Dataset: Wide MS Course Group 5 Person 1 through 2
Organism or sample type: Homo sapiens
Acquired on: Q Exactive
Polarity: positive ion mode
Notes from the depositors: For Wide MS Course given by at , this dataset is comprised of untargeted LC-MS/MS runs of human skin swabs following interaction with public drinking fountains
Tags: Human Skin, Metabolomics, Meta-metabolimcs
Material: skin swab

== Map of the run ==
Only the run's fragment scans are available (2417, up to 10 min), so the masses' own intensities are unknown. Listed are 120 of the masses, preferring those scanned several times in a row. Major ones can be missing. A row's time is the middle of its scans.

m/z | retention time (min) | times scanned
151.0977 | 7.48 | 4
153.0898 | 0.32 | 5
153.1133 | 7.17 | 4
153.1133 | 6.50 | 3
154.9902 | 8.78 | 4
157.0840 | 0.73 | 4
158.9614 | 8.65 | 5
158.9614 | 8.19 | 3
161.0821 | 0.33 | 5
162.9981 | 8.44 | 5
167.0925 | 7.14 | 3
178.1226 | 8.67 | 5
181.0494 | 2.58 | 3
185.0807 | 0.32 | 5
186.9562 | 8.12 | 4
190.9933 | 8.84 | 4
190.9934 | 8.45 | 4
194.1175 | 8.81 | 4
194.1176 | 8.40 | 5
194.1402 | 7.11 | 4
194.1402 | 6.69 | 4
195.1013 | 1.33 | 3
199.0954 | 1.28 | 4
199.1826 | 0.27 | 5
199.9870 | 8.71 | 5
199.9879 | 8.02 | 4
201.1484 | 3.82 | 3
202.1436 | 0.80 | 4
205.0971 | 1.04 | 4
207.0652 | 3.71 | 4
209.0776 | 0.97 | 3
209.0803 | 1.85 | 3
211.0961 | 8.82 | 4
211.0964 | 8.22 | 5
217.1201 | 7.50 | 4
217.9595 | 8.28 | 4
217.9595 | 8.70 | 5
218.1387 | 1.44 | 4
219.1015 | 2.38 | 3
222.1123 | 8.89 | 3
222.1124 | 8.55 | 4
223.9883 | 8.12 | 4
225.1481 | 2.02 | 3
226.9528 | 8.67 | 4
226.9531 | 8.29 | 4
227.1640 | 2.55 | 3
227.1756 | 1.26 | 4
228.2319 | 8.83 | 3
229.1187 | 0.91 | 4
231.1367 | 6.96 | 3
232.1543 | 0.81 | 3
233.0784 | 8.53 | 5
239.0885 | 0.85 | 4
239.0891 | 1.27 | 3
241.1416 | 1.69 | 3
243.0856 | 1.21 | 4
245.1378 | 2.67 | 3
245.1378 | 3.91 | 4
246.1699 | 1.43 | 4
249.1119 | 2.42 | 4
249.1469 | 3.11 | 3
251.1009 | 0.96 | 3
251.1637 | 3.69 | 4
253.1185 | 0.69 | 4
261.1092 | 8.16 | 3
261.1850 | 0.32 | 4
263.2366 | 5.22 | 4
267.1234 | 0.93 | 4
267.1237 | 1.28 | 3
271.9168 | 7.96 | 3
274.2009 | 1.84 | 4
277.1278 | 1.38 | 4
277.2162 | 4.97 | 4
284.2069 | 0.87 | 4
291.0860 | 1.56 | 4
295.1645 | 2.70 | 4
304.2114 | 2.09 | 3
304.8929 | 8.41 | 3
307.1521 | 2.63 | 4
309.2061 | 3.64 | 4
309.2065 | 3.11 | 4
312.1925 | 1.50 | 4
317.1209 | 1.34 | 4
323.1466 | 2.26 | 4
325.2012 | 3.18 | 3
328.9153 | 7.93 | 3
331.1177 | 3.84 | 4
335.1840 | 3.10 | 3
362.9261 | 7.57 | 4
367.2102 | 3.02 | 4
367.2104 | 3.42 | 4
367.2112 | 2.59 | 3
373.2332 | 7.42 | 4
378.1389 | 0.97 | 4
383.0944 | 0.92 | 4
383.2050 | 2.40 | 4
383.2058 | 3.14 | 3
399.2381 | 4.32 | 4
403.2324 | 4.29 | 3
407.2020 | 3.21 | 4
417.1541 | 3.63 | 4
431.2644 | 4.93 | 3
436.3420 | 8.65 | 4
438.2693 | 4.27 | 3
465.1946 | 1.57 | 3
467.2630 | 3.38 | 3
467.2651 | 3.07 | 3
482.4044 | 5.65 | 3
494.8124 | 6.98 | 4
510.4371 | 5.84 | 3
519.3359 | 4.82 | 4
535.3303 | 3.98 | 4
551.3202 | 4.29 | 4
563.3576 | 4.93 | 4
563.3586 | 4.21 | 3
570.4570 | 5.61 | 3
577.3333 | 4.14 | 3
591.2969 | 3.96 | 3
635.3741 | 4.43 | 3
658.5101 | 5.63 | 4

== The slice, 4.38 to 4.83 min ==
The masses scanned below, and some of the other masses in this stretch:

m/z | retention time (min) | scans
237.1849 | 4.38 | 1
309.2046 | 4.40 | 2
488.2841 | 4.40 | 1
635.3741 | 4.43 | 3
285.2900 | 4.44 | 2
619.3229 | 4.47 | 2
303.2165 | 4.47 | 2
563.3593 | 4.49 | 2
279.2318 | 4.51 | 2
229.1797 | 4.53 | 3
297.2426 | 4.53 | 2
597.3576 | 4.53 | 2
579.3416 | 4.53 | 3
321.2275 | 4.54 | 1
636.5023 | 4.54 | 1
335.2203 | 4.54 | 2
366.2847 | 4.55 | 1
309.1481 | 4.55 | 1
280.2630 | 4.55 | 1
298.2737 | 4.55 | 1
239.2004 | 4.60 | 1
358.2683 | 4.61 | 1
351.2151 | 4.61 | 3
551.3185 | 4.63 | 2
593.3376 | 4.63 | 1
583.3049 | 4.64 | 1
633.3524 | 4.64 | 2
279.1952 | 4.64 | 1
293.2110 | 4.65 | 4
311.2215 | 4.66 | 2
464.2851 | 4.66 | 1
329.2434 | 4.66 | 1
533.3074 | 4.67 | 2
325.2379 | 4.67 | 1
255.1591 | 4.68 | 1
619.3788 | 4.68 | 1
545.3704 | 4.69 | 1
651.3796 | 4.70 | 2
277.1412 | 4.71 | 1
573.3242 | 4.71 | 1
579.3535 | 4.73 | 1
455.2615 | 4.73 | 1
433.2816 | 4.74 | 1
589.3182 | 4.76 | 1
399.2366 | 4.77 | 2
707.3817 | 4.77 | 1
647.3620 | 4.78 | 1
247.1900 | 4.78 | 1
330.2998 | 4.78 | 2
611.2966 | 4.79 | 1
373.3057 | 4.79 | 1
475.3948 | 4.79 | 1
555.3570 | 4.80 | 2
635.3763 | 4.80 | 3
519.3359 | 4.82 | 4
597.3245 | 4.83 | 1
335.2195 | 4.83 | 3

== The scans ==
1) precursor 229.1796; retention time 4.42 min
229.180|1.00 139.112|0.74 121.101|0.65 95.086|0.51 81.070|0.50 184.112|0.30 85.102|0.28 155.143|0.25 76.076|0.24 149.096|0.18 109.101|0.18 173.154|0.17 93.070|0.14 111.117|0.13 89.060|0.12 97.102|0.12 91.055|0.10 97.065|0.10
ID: The ion is C13H25O3+. Estimated probability 0.99.
Annotated peaks:
229.180 C13H25O3+ precursor
173.154 C10H21O2+ loss of C3H4O
155.143 C10H19O+ loss of C3H6O2
149.096 C10H13O+
139.112 C9H15O+ loss of C4H10O2
121.101 C9H13+
111.117 C8H15+
109.101 C8H13+
97.102 C7H13+
97.065 C6H9O+
95.086 C7H11+
93.070 C7H9+
91.055 C7H7+
85.102 C6H13+
81.070 C6H9+

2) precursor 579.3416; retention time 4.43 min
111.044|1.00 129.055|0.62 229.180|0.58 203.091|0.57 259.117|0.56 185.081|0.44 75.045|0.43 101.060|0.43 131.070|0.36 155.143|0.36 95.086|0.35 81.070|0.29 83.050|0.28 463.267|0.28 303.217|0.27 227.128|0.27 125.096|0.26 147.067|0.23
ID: Fragments with one fitting formula: 111.044 C6H7O2+, 101.060 C5H9O2+, 95.086 C7H11+, 83.050 C5H7O+, 81.070 C6H9+, 75.045 C3H7O2+. Ranked ion formulas (unconfirmed): C34H47N2O6+ 0.19. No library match.

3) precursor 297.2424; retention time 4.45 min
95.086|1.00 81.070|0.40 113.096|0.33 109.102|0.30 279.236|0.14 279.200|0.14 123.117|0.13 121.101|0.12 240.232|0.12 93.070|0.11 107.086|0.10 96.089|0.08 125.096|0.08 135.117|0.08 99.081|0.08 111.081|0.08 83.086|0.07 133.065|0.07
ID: The ion is C18H33O3+. Estimated probability 1.00.
Annotated peaks:
135.117 C10H15+
133.065 C9H9O+
123.117 C9H15+
121.101 C9H13+
113.096 C7H13O+
111.081 C7H11O+
109.102 C8H13+
107.086 C8H11+
99.081 C6H11O+
95.086 C7H11+
93.070 C7H9+
83.086 C6H11+
81.070 C6H9+

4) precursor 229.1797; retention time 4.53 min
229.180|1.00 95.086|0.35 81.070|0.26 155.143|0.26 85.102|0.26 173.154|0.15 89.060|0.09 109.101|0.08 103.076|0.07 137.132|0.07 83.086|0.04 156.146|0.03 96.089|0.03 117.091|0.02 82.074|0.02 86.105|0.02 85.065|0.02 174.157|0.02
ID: Probably MG 10:0, C13H26O4, as [M+H-H2O]+. Estimated probability 0.74.
Annotated peaks:
229.180 C13H25O3+ precursor
173.154 C10H21O2+ loss of C3H4O
155.143 C10H19O+ loss of C3H6O2
137.132 C10H17+ loss of C3H8O3
117.091 C6H13O2+
109.101 C8H13+
103.076 C5H11O2+
95.086 C7H11+
85.102 C6H13+
85.065 C5H9O+
83.086 C6H11+
81.070 C6H9+

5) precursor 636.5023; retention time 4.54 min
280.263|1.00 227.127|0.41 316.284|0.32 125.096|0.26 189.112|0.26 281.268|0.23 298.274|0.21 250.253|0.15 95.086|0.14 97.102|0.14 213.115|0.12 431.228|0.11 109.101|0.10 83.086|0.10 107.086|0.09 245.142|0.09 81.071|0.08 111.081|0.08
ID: Fragments with one fitting formula: 111.081 C7H11O+, 109.101 C8H13+, 107.086 C8H11+, 97.102 C7H13+, 95.086 C7H11+, 83.086 C6H11+. Ranked ion formulas (unconfirmed): C34H70NO9+ 0.24. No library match.

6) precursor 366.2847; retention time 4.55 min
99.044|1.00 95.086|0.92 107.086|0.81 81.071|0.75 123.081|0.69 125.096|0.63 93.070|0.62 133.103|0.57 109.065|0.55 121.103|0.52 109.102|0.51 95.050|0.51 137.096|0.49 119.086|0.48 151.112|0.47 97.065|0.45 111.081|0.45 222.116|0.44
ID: Likely formula C18H36O6 ([M+NH4]+, ion C18H40NO6+). Estimated probability 0.75.
Annotated peaks:
151.112 C10H15O+
137.096 C9H13O+
119.086 C9H11+
111.081 C7H11O+
109.102 C8H13+
109.065 C7H9O+
107.086 C8H11+
99.044 C5H7O2+
97.065 C6H9O+
95.086 C7H11+
95.050 C6H7O+
93.070 C7H9+
81.071 C6H9+

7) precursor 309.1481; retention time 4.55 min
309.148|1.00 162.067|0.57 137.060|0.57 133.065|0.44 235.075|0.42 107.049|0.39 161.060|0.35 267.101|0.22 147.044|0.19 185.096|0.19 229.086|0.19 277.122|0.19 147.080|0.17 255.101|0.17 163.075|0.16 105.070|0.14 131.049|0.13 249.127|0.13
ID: The ion is C20H21O3+. Estimated probability 0.98.
Annotated peaks:
309.148 C20H21O3+ precursor
277.122 C19H17O2+ loss of CH4O
267.101 C17H15O3+ loss of C3H6
255.101 C16H15O3+ loss of C4H6
249.127 C18H17O+ loss of C2H4O2
235.075 C16H11O2+ loss of C4H10O
229.086 C14H13O3+ loss of C6H8
185.096 C13H13O+
163.075 C10H11O2+
162.067 C10H10O2+•
161.060 C10H9O2+
147.080 C10H11O+
147.044 C9H7O2+
137.060 C8H9O2+
133.065 C9H9O+
131.049 C9H7O+
107.049 C7H7O+
105.070 C8H9+

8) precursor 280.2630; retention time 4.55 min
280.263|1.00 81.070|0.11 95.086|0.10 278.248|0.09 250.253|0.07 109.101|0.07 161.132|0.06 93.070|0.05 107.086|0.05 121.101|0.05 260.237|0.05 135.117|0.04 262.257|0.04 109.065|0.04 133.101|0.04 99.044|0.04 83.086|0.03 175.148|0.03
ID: The ion is C18H34NO+. Estimated probability 0.92.
Annotated peaks:
280.263 C18H34NO+ precursor
250.253 C17H32N+ loss of CH2O
135.117 C10H15+
133.101 C10H13+
121.101 C9H13+
109.101 C8H13+
109.065 C7H9O+
107.086 C8H11+
95.086 C7H11+
93.070 C7H9+
83.086 C6H11+
81.070 C6H9+

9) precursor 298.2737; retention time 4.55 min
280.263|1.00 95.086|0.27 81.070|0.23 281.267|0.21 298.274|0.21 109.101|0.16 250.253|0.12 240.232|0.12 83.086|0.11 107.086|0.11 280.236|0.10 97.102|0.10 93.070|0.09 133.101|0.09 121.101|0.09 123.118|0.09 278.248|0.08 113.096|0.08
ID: The ion is C18H36NO2+. Estimated probability 1.00.
Annotated peaks:
298.274 C18H36NO2+ precursor
280.263 C18H34NO+ loss of H2O
250.253 C17H32N+ loss of CH4O2
240.232 C15H30NO+ loss of C3H6O
133.101 C10H13+
121.101 C9H13+
113.096 C7H13O+
109.101 C8H13+
107.086 C8H11+
97.102 C7H13+
95.086 C7H11+
93.070 C7H9+
83.086 C6H11+
81.070 C6H9+

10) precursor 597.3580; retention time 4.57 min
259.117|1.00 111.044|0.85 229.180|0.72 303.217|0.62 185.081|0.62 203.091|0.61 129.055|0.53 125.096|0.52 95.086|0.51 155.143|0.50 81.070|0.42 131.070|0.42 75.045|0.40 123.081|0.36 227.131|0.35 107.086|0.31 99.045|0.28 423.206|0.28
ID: Fragments with one fitting formula: 111.044 C6H7O2+, 107.086 C8H11+, 99.045 C5H7O2+, 95.086 C7H11+, 81.070 C6H9+, 75.045 C3H7O2+. Ranked ion formulas (unconfirmed): C27H53N2O12+ 0.37. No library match.

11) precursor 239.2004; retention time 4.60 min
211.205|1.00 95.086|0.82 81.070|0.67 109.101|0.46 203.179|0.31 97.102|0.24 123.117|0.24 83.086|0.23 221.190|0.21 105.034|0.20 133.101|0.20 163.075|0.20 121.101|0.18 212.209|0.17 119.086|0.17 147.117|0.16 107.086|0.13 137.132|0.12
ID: The ion is C15H27O2+. Estimated probability 1.00.
Annotated peaks:
221.190 C15H25O+ loss of H2O
211.205 C14H27O+ loss of CO
203.179 C15H23+ loss of 2 H2O
137.132 C10H17+
123.117 C9H15+
121.101 C9H13+
119.086 C9H11+
109.101 C8H13+
107.086 C8H11+
97.102 C7H13+
95.086 C7H11+
83.086 C6H11+
81.070 C6H9+

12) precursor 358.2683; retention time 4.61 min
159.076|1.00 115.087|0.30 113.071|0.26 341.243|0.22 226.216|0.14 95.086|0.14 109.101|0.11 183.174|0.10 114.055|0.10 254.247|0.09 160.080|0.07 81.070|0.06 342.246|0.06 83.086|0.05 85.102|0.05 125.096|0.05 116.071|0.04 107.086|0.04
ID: Neutral formula C18H35N3O4 ([M+H]+); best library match Citrulline-C12:0, SMILES CCCCCCCCCCCC(=O)NC(CCCNC(N)=O)C(=O)O. Chain, branch and double-bond positions are not determined.
Annotated peaks:
341.243 C18H33N2O4+ loss of NH3
254.247 C16H32NO+
183.174 C12H23O+
159.076 C6H11N2O3+
116.071 C5H10NO2+
115.087 C5H11N2O+
114.055 C5H8NO2+
113.071 C5H9N2O+
109.101 C8H13+
107.086 C8H11+
95.086 C7H11+
85.102 C6H13+
83.086 C6H11+
81.070 C6H9+

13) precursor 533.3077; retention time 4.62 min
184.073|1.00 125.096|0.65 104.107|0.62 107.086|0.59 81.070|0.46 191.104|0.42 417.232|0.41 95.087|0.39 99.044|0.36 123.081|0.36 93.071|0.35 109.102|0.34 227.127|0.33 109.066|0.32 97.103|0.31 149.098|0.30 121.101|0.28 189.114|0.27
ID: Fragments with one fitting formula: 121.101 C9H13+, 109.102 C8H13+, 107.086 C8H11+, 104.107 C5H14NO+, 99.044 C5H7O2+, 81.070 C6H9+. Formula: undetermined. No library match.

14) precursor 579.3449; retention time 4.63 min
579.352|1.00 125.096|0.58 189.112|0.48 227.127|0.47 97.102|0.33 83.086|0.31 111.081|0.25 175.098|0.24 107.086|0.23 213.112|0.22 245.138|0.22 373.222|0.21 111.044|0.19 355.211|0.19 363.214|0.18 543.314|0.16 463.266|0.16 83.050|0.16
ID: Fragments with one fitting formula: 111.081 C7H11O+, 111.044 C6H7O2+, 107.086 C8H11+, 97.102 C7H13+, 83.086 C6H11+, 83.050 C5H7O+. Formula: undetermined. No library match.

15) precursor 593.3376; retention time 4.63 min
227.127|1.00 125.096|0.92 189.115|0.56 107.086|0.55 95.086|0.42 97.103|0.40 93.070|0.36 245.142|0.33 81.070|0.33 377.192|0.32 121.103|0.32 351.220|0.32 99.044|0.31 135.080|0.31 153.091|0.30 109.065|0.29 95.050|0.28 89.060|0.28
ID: Fragments with one fitting formula: 109.065 C7H9O+, 107.086 C8H11+, 99.044 C5H7O2+, 95.086 C7H11+, 95.050 C6H7O+, 93.070 C7H9+, 89.060 C4H9O2+, 81.070 C6H9+. Formula: undetermined. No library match.

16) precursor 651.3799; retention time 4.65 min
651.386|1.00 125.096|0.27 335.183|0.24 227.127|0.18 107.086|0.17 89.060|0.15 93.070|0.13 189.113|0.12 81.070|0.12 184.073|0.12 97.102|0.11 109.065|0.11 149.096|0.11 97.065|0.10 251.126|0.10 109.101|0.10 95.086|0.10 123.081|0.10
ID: Fragments with one fitting formula: 109.101 C8H13+, 109.065 C7H9O+, 107.086 C8H11+, 97.102 C7H13+, 97.065 C6H9O+, 95.086 C7H11+, 93.070 C7H9+, 89.060 C4H9O2+, 81.070 C6H9+. Formula: undetermined. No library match.

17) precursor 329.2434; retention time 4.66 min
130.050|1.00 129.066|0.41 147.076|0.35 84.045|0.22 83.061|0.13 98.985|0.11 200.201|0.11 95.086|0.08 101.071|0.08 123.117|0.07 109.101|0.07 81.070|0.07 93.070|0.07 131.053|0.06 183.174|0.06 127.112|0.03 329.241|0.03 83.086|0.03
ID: Level 2: C17H32N2O4 | [M+H]+ | C(CCCCCCCCCC)C(=O)NC(CCC(N)=O)C(=O)O The spectrum does not place double bonds or branches.
Annotated peaks:
329.241 C17H33N2O4+ precursor
200.201 C12H26NO+
183.174 C12H23O+
147.076 C5H11N2O3+
130.050 C5H8NO3+
129.066 C5H9N2O2+
123.117 C9H15+
109.101 C8H13+
101.071 C4H9N2O+
95.086 C7H11+
93.070 C7H9+
84.045 C4H6NO+
83.086 C6H11+
83.061 C4H7N2+
81.070 C6H9+

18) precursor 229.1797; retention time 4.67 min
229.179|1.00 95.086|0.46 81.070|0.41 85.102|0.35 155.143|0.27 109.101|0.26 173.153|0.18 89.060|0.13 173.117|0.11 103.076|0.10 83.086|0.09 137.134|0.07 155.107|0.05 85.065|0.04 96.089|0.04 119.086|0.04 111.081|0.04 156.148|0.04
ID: Probably MG 10:0, C13H26O4, as [M+H-H2O]+. Estimated probability 0.74.
Annotated peaks:
229.179 C13H25O3+ precursor
173.153 C10H21O2+ loss of C3H4O
173.117 C9H17O3+ loss of C4H8
155.143 C10H19O+ loss of C3H6O2
155.107 C9H15O2+ loss of C4H10O
119.086 C9H11+
111.081 C7H11O+
109.101 C8H13+
103.076 C5H11O2+
95.086 C7H11+
85.102 C6H13+
85.065 C5H9O+
83.086 C6H11+
81.070 C6H9+

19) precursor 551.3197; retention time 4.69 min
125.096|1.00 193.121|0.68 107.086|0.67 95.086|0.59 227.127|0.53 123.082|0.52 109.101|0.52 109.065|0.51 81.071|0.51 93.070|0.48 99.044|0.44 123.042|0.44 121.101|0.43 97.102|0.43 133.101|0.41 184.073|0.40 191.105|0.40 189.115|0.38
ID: Fragments with one fitting formula: 133.101 C10H13+, 121.101 C9H13+, 109.101 C8H13+, 109.065 C7H9O+, 107.086 C8H11+, 99.044 C5H7O2+, 97.102 C7H13+, 95.086 C7H11+, 93.070 C7H9+. Formula: undetermined. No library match.

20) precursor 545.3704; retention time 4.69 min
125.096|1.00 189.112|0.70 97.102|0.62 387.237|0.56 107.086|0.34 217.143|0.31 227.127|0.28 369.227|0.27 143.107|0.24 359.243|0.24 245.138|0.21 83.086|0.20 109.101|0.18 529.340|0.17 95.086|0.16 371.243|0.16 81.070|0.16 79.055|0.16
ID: Fragments with one fitting formula: 109.101 C8H13+, 107.086 C8H11+, 97.102 C7H13+, 95.086 C7H11+, 83.086 C6H11+, 81.070 C6H9+, 79.055 C6H7+. Ranked ion formulas (unconfirmed): C29H53O9+ 0.23. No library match.

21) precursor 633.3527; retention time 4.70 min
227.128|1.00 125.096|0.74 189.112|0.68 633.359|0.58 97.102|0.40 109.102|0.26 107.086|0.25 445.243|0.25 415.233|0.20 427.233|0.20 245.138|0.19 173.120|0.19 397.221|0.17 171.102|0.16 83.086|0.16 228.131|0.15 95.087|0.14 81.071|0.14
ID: Fragments with one fitting formula: 109.102 C8H13+, 107.086 C8H11+, 97.102 C7H13+, 83.086 C6H11+, 81.071 C6H9+. Formula: undetermined. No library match.

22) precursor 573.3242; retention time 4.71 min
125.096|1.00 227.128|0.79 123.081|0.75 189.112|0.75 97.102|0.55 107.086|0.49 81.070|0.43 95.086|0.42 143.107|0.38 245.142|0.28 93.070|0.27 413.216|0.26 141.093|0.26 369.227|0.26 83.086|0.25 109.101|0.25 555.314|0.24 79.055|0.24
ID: Neutral losses: H2O to 555.314. Ranked ion formulas (unconfirmed): C29H49O11+ 0.50; C27H50NaO11+ 0.20. Assuming C29H49O11+: assigned ions: 555.314 C29H47O10+, 413.216 C21H33O8+, 369.227 C20H33O6+, 227.128 C12H19O4+, 189.112 C9H17O4+, 143.107 C8H15O2+, 109.101 C8H13+, 107.086 C8H11+, 97.102 C7H13+, 95.086 C7H11+, 93.070 C7H9+, 83.086 C6H11+, 81.070 C6H9+, 79.055 C6H7+. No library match.

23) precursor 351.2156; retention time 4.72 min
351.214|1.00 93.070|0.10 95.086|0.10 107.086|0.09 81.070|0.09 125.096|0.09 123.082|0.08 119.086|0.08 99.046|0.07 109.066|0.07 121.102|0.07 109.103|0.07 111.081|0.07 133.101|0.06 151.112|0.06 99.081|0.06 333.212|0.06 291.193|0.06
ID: Tentative composition C18H32NaO5+. Estimated probability 0.58.
Annotated peaks:
351.214 C18H32NaO5+ precursor
291.193 C16H28NaO3+ loss of C2H4O2
151.112 C10H15O+
133.101 C10H13+
121.102 C9H13+
119.086 C9H11+
111.081 C7H11O+
107.086 C8H11+
99.081 C6H11O+
95.086 C7H11+
93.070 C7H9+
81.070 C6H9+

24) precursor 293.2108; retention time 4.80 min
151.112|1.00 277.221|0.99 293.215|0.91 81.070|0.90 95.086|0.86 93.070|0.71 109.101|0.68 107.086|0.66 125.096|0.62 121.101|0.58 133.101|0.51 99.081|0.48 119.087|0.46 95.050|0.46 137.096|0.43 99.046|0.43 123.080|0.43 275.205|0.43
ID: Fragments with one fitting formula: 133.101 C10H13+, 121.101 C9H13+, 109.101 C8H13+, 107.086 C8H11+, 99.081 C6H11O+, 95.086 C7H11+, 95.050 C6H7O+, 93.070 C7H9+, 81.070 C6H9+. Formula: undetermined. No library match.

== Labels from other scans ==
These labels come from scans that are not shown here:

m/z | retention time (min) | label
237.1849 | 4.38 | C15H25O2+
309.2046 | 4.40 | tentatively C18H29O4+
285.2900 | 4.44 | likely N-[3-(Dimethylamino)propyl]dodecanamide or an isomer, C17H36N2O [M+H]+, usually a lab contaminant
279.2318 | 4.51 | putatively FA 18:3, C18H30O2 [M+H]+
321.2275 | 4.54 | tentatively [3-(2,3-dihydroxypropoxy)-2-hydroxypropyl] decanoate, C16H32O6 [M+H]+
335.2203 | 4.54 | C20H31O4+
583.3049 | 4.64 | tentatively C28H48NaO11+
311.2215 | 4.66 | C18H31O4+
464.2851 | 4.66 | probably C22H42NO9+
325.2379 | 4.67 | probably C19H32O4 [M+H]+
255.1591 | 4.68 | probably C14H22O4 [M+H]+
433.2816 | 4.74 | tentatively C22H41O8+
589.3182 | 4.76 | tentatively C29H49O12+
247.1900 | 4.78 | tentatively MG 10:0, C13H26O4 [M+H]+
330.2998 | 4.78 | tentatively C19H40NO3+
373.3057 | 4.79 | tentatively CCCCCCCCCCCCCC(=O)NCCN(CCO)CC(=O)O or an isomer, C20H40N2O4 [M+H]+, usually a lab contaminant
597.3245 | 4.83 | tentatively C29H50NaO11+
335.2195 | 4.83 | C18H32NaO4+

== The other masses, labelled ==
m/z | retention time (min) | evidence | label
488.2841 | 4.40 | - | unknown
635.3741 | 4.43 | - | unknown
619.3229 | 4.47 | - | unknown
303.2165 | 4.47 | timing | probably [M+H-H2O]+ of the molecule that gives 321.2275 (C16H32O6)
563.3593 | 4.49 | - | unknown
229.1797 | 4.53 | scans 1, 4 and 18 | likely MG 10:0, C13H26O4 [M+H-H2O]+
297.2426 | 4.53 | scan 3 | C18H33O3+
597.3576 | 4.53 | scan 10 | unknown
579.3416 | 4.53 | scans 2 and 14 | unknown
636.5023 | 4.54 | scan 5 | unknown
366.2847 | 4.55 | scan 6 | probably C18H36O6 [M+NH4]+
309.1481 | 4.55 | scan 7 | C20H21O3+
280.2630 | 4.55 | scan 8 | C18H34NO+
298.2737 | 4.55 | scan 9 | C18H36NO2+
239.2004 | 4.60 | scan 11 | C15H27O2+
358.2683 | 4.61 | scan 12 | putatively Citrulline-C12:0 or an isomer, C18H35N3O4 [M+H]+
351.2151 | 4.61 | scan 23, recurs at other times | tentatively C18H32NaO5+ (perhaps background, or a peak's tail)
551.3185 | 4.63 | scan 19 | unknown
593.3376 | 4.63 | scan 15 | unknown
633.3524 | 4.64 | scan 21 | unknown
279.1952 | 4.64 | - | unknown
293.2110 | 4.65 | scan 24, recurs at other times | unknown (perhaps background, or a peak's tail)
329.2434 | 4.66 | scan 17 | putatively CCCCCCCCCCCC(=O)NC(CCC(N)=O)C(=O)O or an isomer, C17H32N2O4 [M+H]+
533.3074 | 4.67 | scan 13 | unknown
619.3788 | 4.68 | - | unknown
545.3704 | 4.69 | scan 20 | unknown
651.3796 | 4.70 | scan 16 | unknown
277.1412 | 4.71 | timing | probably [M+Na]+ of the molecule that gives 255.1591 (C14H22O4)
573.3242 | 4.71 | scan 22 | unknown
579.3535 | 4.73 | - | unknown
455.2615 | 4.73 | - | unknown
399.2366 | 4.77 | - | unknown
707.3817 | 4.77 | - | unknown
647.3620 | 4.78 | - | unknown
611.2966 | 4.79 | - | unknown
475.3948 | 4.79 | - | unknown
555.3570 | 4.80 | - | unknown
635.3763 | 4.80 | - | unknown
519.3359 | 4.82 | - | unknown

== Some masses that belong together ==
- At 4.54 min, 2 masses probably come from one molecule, tentatively [3-(2,3-dihydroxypropoxy)-2-hydroxypropyl] decanoate (C16H32O6): 321.2275 [M+H]+ and 303.2165 [M+H-H2O]+.
- At 4.68 min, 2 masses probably come from one molecule, C14H22O4: 255.1591 [M+H]+ and 277.1412 [M+Na]+.